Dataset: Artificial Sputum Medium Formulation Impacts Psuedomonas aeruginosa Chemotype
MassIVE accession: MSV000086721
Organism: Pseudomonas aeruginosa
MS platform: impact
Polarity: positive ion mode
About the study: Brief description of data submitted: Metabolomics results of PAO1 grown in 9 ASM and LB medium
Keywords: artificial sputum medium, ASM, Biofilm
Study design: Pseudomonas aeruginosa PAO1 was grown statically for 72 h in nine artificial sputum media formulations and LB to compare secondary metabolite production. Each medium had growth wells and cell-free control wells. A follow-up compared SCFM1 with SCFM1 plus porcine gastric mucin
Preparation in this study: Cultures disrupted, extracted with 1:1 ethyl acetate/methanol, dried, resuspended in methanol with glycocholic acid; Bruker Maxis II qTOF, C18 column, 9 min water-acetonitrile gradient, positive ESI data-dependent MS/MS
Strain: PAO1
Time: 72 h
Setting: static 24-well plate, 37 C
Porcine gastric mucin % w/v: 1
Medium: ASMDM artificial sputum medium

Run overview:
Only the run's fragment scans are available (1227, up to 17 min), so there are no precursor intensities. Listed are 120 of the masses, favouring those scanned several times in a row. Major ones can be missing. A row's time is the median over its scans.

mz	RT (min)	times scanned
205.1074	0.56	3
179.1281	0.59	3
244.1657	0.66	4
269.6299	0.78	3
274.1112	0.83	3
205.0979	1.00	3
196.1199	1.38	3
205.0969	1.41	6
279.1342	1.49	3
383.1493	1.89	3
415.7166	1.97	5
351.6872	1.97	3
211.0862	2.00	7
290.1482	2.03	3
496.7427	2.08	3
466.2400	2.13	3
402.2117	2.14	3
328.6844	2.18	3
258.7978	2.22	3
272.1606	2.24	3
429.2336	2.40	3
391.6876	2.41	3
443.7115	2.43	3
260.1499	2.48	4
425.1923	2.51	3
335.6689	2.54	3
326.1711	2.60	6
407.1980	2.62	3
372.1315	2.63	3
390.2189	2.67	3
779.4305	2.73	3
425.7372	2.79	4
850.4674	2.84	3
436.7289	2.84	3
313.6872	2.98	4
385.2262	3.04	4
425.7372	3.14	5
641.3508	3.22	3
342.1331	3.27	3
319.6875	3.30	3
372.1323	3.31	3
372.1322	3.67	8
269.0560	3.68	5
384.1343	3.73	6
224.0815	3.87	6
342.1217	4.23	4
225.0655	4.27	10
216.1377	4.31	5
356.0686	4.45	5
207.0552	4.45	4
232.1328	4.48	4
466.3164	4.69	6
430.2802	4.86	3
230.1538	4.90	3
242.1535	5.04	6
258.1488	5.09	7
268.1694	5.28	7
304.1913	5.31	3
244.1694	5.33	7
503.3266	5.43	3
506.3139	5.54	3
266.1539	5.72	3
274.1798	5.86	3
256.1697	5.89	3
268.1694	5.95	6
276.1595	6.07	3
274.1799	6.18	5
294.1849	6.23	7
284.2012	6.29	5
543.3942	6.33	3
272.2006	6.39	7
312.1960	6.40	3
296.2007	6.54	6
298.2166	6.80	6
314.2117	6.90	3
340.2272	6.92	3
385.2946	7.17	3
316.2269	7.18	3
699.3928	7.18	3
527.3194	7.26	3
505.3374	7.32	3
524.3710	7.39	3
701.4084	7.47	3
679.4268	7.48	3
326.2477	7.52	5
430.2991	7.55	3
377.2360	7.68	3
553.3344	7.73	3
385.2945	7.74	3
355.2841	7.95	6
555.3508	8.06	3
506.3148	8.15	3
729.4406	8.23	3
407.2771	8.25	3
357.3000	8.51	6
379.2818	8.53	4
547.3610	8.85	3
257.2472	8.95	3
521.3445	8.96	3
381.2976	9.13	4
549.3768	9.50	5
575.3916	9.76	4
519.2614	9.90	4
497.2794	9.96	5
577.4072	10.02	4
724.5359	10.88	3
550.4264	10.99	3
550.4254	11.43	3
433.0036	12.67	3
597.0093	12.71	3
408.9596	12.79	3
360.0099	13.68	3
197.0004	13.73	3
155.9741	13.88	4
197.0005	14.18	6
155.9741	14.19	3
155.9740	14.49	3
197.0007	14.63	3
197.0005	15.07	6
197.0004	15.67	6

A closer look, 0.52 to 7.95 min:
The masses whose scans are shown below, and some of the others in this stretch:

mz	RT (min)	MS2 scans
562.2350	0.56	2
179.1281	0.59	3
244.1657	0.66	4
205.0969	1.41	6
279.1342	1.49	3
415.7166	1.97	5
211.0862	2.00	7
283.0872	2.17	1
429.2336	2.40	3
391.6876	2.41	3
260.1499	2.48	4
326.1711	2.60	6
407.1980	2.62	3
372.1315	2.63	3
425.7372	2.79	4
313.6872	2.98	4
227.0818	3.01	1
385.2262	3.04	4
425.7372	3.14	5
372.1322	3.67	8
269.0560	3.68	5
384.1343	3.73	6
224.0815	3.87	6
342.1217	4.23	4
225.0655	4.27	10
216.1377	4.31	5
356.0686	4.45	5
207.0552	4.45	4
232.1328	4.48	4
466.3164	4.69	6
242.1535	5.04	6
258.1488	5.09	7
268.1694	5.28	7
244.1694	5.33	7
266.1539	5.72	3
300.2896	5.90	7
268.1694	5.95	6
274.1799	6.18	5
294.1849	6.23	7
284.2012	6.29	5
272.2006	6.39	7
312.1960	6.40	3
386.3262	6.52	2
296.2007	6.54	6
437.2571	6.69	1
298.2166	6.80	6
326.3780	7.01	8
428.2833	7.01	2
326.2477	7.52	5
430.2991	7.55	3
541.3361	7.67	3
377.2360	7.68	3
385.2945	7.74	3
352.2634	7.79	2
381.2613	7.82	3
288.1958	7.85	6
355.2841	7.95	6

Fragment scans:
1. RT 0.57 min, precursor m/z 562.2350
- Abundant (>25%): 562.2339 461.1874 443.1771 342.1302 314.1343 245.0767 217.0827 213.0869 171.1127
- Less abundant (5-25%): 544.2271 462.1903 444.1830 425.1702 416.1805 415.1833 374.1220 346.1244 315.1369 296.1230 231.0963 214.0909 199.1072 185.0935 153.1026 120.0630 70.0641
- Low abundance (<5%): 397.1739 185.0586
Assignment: Low-mass fragments fit 171.1127 C8H15N2O2+, 153.1026 C8H13N2O+.

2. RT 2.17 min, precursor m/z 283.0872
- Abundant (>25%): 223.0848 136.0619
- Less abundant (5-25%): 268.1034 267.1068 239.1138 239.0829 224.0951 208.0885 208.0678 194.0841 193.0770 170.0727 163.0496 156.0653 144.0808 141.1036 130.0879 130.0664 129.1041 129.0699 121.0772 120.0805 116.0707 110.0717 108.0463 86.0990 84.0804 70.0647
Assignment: Low-mass fragments fit 156.0653 C7H10NO3+, 144.0808 C10H10N+, 129.0699 C10H9+, 120.0805 C8H10N+, 116.0707 C5H10NO2+, 84.0804 C5H10N+, 70.0647 C4H8N+. Often a marker: 120.0805 (phenylalanine immonium), 84.0804 (lysine or pipecolate immonium), 70.0647 (proline immonium); isomers are possible.

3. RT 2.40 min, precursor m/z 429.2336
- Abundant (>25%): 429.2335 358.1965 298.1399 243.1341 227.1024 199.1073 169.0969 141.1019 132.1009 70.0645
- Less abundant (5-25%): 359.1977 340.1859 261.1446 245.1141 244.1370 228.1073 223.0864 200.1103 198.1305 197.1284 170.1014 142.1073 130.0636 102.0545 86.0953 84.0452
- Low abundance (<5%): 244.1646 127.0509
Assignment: C19H33N4O7+; most likely C19H32N4O7 as [M+H]+. No structure assigned. (p = 0.91). Likely class: Polypeptides.
Structure candidates for C19H32N4O7 [M+H]+, most likely first:
- CC(C)CC(NC(=O)C(CCC(=O)O)NC(=O)C1CCCN1C(=O)C(C)N)C(=O)O (in silico) 0.10
- CCC(C)C(NC(=O)C(CCC(=O)O)NC(=O)C1CCCN1C(=O)C(C)N)C(=O)O (in silico) 0.06
- none of these 0.84
Peak formulas, by exact mass:
- m/z 429.2335 C19H33N4O7+ (precursor)
- m/z 358.1965 C16H28N3O6+ loss of C3H5NO
- m/z 340.1859 C16H26N3O5+ loss of C3H7NO2
- m/z 298.1399 C13H20N3O5+
- m/z 261.1446 C11H21N2O5+
- m/z 244.1646 C11H22N3O3+
- m/z 243.1341 C11H19N2O4+
- m/z 227.1024 C10H15N2O4+
- m/z 223.0864 C14H11N2O+
- m/z 199.1073 C9H15N2O3+
- m/z 197.1284 C10H17N2O2+
- m/z 169.0969 C8H13N2O2+
- m/z 141.1019 C7H13N2O+
- m/z 132.1009 C6H14NO2+
- m/z 127.0509 C5H7N2O2+
- m/z 102.0545 C4H8NO2+
- m/z 84.0452 C4H6NO+
- m/z 70.0645 C4H8N+

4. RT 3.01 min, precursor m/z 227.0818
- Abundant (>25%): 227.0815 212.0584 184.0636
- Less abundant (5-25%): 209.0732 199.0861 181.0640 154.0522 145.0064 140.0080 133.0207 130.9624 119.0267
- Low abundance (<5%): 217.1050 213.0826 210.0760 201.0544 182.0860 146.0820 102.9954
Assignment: C13H11N2O2+; most likely C13H10N2O2 as [M+H]+. No structure assigned. A better scan would help confirm this. (p = 0.80).
Peak formulas, by exact mass:
- m/z 227.0815 C13H11N2O2+ (precursor)
- m/z 212.0584 C12H8N2O2+•
- m/z 199.0861 C12H11N2O+ loss of CO
- m/z 184.0636 C11H8N2O+•
- m/z 154.0522 C10H6N2+•

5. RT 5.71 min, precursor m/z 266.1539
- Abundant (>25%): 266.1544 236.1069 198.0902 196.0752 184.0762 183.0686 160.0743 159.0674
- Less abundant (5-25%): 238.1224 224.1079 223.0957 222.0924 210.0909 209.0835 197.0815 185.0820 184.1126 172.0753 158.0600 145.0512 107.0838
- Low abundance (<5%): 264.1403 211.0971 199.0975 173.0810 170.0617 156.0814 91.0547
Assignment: Formula C18H19NO ([M+H]+), rings plus double bonds: 10. No structure assigned.
Peak formulas, by exact mass:
- m/z 266.1544 C18H20NO+ (precursor)
- m/z 238.1224 C16H16NO+ loss of C2H4
- m/z 236.1069 C16H14NO+ loss of C2H6
- m/z 210.0909 C14H12NO+ loss of C4H8
- m/z 198.0902 C13H12NO+ loss of C5H8
- m/z 196.0752 C13H10NO+ loss of C5H10
- m/z 184.1126 C13H14N+ loss of C5H6O
- m/z 184.0762 C12H10NO+ loss of C6H10
- m/z 172.0753 C11H10NO+ loss of C7H10
- m/z 159.0674 C10H9NO+•
- m/z 158.0600 C10H8NO+
- m/z 156.0814 C11H10N+

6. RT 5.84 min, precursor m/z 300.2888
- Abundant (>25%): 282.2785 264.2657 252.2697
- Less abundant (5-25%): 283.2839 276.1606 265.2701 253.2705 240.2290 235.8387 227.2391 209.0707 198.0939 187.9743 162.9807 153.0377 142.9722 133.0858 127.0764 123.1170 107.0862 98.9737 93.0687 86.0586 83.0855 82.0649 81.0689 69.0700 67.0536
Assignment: Ion formula C18H38NO2+; adduct and structure open. (p = 1.00).
Peak formulas, by exact mass:
- m/z 282.2785 C18H36NO+ loss of H2O
- m/z 123.1170 C9H15+
- m/z 107.0862 C8H11+
- m/z 83.0855 C6H11+
- m/z 82.0649 C5H8N+
- m/z 81.0689 C6H9+
- m/z 69.0700 C5H9+
- m/z 67.0536 C5H7+

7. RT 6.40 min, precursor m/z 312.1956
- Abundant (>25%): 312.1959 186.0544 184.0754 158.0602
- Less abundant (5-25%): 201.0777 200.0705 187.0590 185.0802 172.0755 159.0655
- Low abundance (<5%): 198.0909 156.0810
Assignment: Ion C20H26NO2+; neutral C20H25NO2, RDBE 9; structure open.
Peak formulas, by exact mass:
- m/z 312.1959 C20H26NO2+ (precursor)
- m/z 200.0705 C12H10NO2+
- m/z 186.0544 C11H8NO2+
- m/z 184.0754 C12H10NO+
- m/z 172.0755 C11H10NO+
- m/z 158.0602 C10H8NO+

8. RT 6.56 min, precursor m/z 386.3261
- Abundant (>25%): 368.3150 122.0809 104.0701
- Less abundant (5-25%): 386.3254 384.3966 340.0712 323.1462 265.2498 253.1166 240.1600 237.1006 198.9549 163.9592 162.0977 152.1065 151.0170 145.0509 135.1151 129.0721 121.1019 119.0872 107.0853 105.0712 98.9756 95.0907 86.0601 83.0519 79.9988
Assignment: Ion formula C22H44NO4+; adduct and structure open. (p = 0.99).
Peak formulas, by exact mass:
- m/z 386.3254 C22H44NO4+ (precursor)
- m/z 368.3150 C22H42NO3+ loss of H2O
- m/z 152.1065 C9H14NO+
- m/z 122.0809 C4H12NO3+
- m/z 121.1019 C9H13+
- m/z 107.0853 C8H11+
- m/z 104.0701 C4H10NO2+
- m/z 86.0601 C4H8NO+

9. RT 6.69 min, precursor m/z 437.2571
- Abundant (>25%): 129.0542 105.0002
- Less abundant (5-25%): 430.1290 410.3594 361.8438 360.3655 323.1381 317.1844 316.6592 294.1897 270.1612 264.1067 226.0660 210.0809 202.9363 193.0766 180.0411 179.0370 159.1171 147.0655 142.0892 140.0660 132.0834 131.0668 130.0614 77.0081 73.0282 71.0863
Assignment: Low-mass fragments fit 159.1171 C12H15+, 129.0542 C6H9O3+, 73.0282 C3H5O2+.

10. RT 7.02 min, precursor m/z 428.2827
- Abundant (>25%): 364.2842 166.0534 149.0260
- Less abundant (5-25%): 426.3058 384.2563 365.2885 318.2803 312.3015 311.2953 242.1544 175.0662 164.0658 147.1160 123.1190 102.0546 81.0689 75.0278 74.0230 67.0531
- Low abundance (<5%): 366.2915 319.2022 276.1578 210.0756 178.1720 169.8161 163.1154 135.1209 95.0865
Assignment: C23H42NO4S+; most likely C23H41NO4S as [M+H]+. No structure assigned. (p = 0.94). Likely class: Carboxylic acids and derivatives.
Peak formulas, by exact mass:
- m/z 384.2563 C21H38NO3S+ loss of C2H4O
- m/z 364.2842 C22H38NO3+ loss of CH4OS
- m/z 311.2953 C20H39O2+
- m/z 210.0756 C10H12NO4+
- m/z 166.0534 C5H12NO3S+
- m/z 163.1154 C8H19OS+
- m/z 149.0260 C5H9O3S+
- m/z 147.1160 C11H15+
- m/z 102.0546 C4H8NO2+
- m/z 81.0689 C6H9+
- m/z 74.0230 C2H4NO2+

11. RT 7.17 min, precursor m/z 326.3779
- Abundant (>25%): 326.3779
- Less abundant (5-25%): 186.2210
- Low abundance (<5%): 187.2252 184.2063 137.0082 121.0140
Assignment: Ion formula C22H48N+; adduct and structure open. (p = 1.00). Likely class: Organonitrogen compounds.
Peak formulas, by exact mass:
- m/z 326.3779 C22H48N+ (precursor)
- m/z 186.2210 C12H28N+
- m/z 184.2063 C12H26N+

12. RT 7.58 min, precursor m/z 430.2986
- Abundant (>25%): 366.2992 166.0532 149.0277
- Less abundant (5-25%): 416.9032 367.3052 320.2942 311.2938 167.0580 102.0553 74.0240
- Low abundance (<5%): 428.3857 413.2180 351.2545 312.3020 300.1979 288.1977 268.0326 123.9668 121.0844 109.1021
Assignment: C23H44NO4S+; most likely C23H43NO4S as [M+H]+. No structure assigned. (p = 0.92). Likely class: Carboxylic acids and derivatives.
Peak formulas, by exact mass:
- m/z 366.2992 C22H40NO3+ loss of CH4OS
- m/z 320.2942 C21H38NO+
- m/z 311.2938 C20H39O2+
- m/z 288.1977 C15H30NO2S+
- m/z 166.0532 C5H12NO3S+
- m/z 102.0553 C4H8NO2+
- m/z 74.0240 C2H4NO2+

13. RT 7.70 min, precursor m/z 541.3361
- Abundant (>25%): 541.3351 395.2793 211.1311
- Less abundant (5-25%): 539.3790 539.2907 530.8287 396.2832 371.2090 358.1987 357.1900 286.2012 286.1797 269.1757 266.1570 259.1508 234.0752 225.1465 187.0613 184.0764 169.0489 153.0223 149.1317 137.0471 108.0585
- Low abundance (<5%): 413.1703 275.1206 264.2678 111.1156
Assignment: Tentative composition C27H50NaO9+. A better scan would help confirm this. (p = 0.75).
Structure candidates for C27H50O9 [M+Na]+, most likely first:
- CCCCCCCC(COC1OC(C)C(O)C(O)C1O)CC(=O)OC(CCCCCCC)CC(=O)O 0.11
- CCCCCCCC(CC(=O)OC(CCCCCCC)CC(=O)O)OCC1OC(C)C(O)C(O)C1O 0.03
- none of these 0.86
Peak formulas, by exact mass:
- m/z 541.3351 C27H50NaO9+ (precursor)
- m/z 395.2793 C23H39O5+
- m/z 358.1987 C18H30O7+•
- m/z 357.1900 C18H29O7+
- m/z 259.1508 C11H24NaO5+
- m/z 225.1465 C11H22NaO3+
- m/z 211.1311 C10H20NaO3+
- m/z 169.0489 C8H9O4+
- m/z 149.1317 C11H17+

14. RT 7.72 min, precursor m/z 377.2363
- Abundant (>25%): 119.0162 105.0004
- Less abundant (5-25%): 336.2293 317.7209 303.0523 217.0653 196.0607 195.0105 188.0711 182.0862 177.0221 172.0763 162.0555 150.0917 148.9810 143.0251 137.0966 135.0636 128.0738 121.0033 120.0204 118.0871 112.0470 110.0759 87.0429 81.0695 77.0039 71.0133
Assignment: C19H37O5S+; most likely C19H36O5S as [M+H]+. No structure assigned. (p = 0.81). Likely class: Carboxylic acids and derivatives. A better scan would help confirm this.
Peak formulas, by exact mass:
- m/z 177.0221 C6H9O4S+
- m/z 137.0966 C9H13O+
- m/z 119.0162 C4H7O2S+
- m/z 105.0004 C3H5O2S+
- m/z 87.0429 C4H7O2+
- m/z 81.0695 C6H9+
- m/z 71.0133 C3H3O2+

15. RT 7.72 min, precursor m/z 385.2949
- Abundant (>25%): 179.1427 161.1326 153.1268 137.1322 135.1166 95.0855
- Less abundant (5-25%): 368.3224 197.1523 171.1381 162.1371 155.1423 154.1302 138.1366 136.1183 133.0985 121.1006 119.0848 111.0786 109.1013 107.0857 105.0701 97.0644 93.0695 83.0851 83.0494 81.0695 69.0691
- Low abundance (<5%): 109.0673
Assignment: Tentative composition C22H41O5+. (p = 0.72).
Peak formulas, by exact mass:
- m/z 197.1523 C12H21O2+
- m/z 179.1427 C12H19O+
- m/z 171.1381 C10H19O2+
- m/z 161.1326 C12H17+
- m/z 155.1423 C10H19O+
- m/z 153.1268 C10H17O+
- m/z 137.1322 C10H17+
- m/z 135.1166 C10H15+
- m/z 121.1006 C9H13+
- m/z 119.0848 C9H11+
- m/z 109.1013 C8H13+
- m/z 107.0857 C8H11+
- m/z 105.0701 C8H9+
- m/z 97.0644 C6H9O+
- m/z 95.0855 C7H11+
- m/z 93.0695 C7H9+
- m/z 83.0851 C6H11+
- m/z 83.0494 C5H7O+
- m/z 81.0695 C6H9+
- m/z 69.0691 C5H9+

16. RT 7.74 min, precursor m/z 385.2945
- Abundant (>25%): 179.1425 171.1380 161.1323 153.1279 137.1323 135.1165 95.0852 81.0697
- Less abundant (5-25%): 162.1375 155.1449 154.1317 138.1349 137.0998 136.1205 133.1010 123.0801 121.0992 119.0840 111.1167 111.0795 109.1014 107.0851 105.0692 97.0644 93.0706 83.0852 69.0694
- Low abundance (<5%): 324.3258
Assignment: Tentative composition C22H41O5+. (p = 0.72).
Peak formulas, by exact mass:
- m/z 179.1425 C12H19O+
- m/z 171.1380 C10H19O2+
- m/z 161.1323 C12H17+
- m/z 153.1279 C10H17O+
- m/z 137.1323 C10H17+
- m/z 135.1165 C10H15+
- m/z 133.1010 C10H13+
- m/z 123.0801 C8H11O+
- m/z 111.1167 C8H15+
- m/z 111.0795 C7H11O+
- m/z 109.1014 C8H13+
- m/z 107.0851 C8H11+
- m/z 105.0692 C8H9+
- m/z 97.0644 C6H9O+
- m/z 95.0852 C7H11+
- m/z 93.0706 C7H9+
- m/z 83.0852 C6H11+
- m/z 81.0697 C6H9+
- m/z 69.0694 C5H9+

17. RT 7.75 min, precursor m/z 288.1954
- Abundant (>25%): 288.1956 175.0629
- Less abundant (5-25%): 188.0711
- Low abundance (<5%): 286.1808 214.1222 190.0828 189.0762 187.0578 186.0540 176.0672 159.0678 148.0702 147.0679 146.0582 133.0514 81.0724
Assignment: Ion formula C18H26NO2+; adduct and structure open. A better scan would help confirm this. (p = 0.96).
Peak formulas, by exact mass:
- m/z 288.1956 C18H26NO2+ (precursor)
- m/z 188.0711 C11H10NO2+
- m/z 175.0629 C10H9NO2+•

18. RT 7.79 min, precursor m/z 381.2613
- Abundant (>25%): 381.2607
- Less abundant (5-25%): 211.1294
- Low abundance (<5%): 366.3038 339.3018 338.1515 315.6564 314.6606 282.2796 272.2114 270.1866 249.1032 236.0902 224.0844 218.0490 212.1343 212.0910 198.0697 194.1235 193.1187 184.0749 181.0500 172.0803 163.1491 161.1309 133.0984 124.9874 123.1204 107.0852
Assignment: Tentative composition C20H38NaO5+. A better scan would help confirm this. (p = 0.81).
Peak formulas, by exact mass:
- m/z 381.2607 C20H38NaO5+ (precursor)
- m/z 211.1294 C10H20NaO3+
- m/z 193.1187 C10H18NaO2+
- m/z 107.0852 C8H11+

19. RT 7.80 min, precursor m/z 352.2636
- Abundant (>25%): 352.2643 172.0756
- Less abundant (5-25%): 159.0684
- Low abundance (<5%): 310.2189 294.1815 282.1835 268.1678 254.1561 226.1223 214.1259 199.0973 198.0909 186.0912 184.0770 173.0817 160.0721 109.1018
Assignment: [M+H]+ of C24H33NO; a weak lead is 2-pentadeca-6,9-dienyl-1H-quinolin-4-one, CCCCCC=CCC=CCCCCCc1cc(=O)c2ccccc2[nH]1 or something close to it. (p = 0.54). Likely class: Quinolines and derivatives.
Peak formulas, by exact mass:
- m/z 352.2643 C24H34NO+ (precursor)
- m/z 226.1223 C15H16NO+
- m/z 198.0909 C13H12NO+
- m/z 186.0912 C12H12NO+
- m/z 172.0756 C11H10NO+
- m/z 159.0684 C10H9NO+•
- m/z 109.1018 C8H13+

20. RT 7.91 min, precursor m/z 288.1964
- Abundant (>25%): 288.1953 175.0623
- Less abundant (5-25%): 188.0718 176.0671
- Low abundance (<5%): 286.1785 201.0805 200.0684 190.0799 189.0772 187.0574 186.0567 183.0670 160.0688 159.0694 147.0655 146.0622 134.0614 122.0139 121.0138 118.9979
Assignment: Ion formula C18H26NO2+; adduct and structure open. A better scan would help confirm this. (p = 0.96).
Peak formulas, by exact mass:
- m/z 288.1953 C18H26NO2+ (precursor)
- m/z 175.0623 C10H9NO2+•

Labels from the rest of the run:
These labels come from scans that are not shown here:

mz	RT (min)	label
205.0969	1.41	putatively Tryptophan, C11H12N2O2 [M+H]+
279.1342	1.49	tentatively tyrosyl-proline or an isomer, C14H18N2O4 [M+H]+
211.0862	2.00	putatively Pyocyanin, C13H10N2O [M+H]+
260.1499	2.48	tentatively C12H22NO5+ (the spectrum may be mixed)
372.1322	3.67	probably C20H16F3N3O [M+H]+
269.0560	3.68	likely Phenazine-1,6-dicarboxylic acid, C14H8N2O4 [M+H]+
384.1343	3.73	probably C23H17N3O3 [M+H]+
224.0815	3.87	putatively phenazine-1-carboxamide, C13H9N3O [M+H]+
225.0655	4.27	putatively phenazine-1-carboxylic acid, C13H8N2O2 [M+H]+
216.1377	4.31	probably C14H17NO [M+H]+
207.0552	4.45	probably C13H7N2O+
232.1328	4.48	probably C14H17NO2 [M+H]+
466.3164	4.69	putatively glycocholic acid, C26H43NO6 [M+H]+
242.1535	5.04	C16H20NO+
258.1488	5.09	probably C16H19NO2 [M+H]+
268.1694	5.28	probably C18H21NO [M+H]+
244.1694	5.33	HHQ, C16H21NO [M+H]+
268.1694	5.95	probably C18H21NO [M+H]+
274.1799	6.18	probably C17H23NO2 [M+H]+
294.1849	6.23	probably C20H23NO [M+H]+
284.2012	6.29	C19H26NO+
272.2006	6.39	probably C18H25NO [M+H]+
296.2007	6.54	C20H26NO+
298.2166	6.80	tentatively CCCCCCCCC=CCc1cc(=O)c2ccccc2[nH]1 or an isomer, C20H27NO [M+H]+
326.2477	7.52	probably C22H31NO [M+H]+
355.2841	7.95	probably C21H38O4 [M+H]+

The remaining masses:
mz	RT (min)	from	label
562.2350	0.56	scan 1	unknown
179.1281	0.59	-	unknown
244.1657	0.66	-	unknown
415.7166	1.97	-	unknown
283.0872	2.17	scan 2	unknown
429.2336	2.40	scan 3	probably C19H32N4O7 [M+H]+
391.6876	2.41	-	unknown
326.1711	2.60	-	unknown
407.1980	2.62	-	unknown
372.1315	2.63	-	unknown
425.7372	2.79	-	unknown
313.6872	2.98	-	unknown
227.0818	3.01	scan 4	probably C13H10N2O2 [M+H]+
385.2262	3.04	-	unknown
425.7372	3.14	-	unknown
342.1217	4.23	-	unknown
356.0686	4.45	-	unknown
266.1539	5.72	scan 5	probably C18H19NO [M+H]+
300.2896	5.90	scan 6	C18H38NO2+
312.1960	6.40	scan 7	C20H26NO2+
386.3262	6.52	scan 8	C22H44NO4+
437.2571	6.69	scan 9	unknown
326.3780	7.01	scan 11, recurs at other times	C22H48N+ (perhaps background, or a peak's tail)
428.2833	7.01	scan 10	probably C23H41NO4S [M+H]+
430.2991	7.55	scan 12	probably C23H43NO4S [M+H]+
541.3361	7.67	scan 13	tentatively C27H50NaO9+
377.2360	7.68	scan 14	probably C19H36O5S [M+H]+
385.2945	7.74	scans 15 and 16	tentatively C22H41O5+
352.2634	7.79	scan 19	tentatively 2-pentadeca-6,9-dienyl-1H-quinolin-4-one or an isomer, C24H33NO [M+H]+
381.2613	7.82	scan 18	tentatively C20H38NaO5+
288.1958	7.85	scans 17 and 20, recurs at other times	probably C18H26NO2+ (perhaps background, or a peak's tail)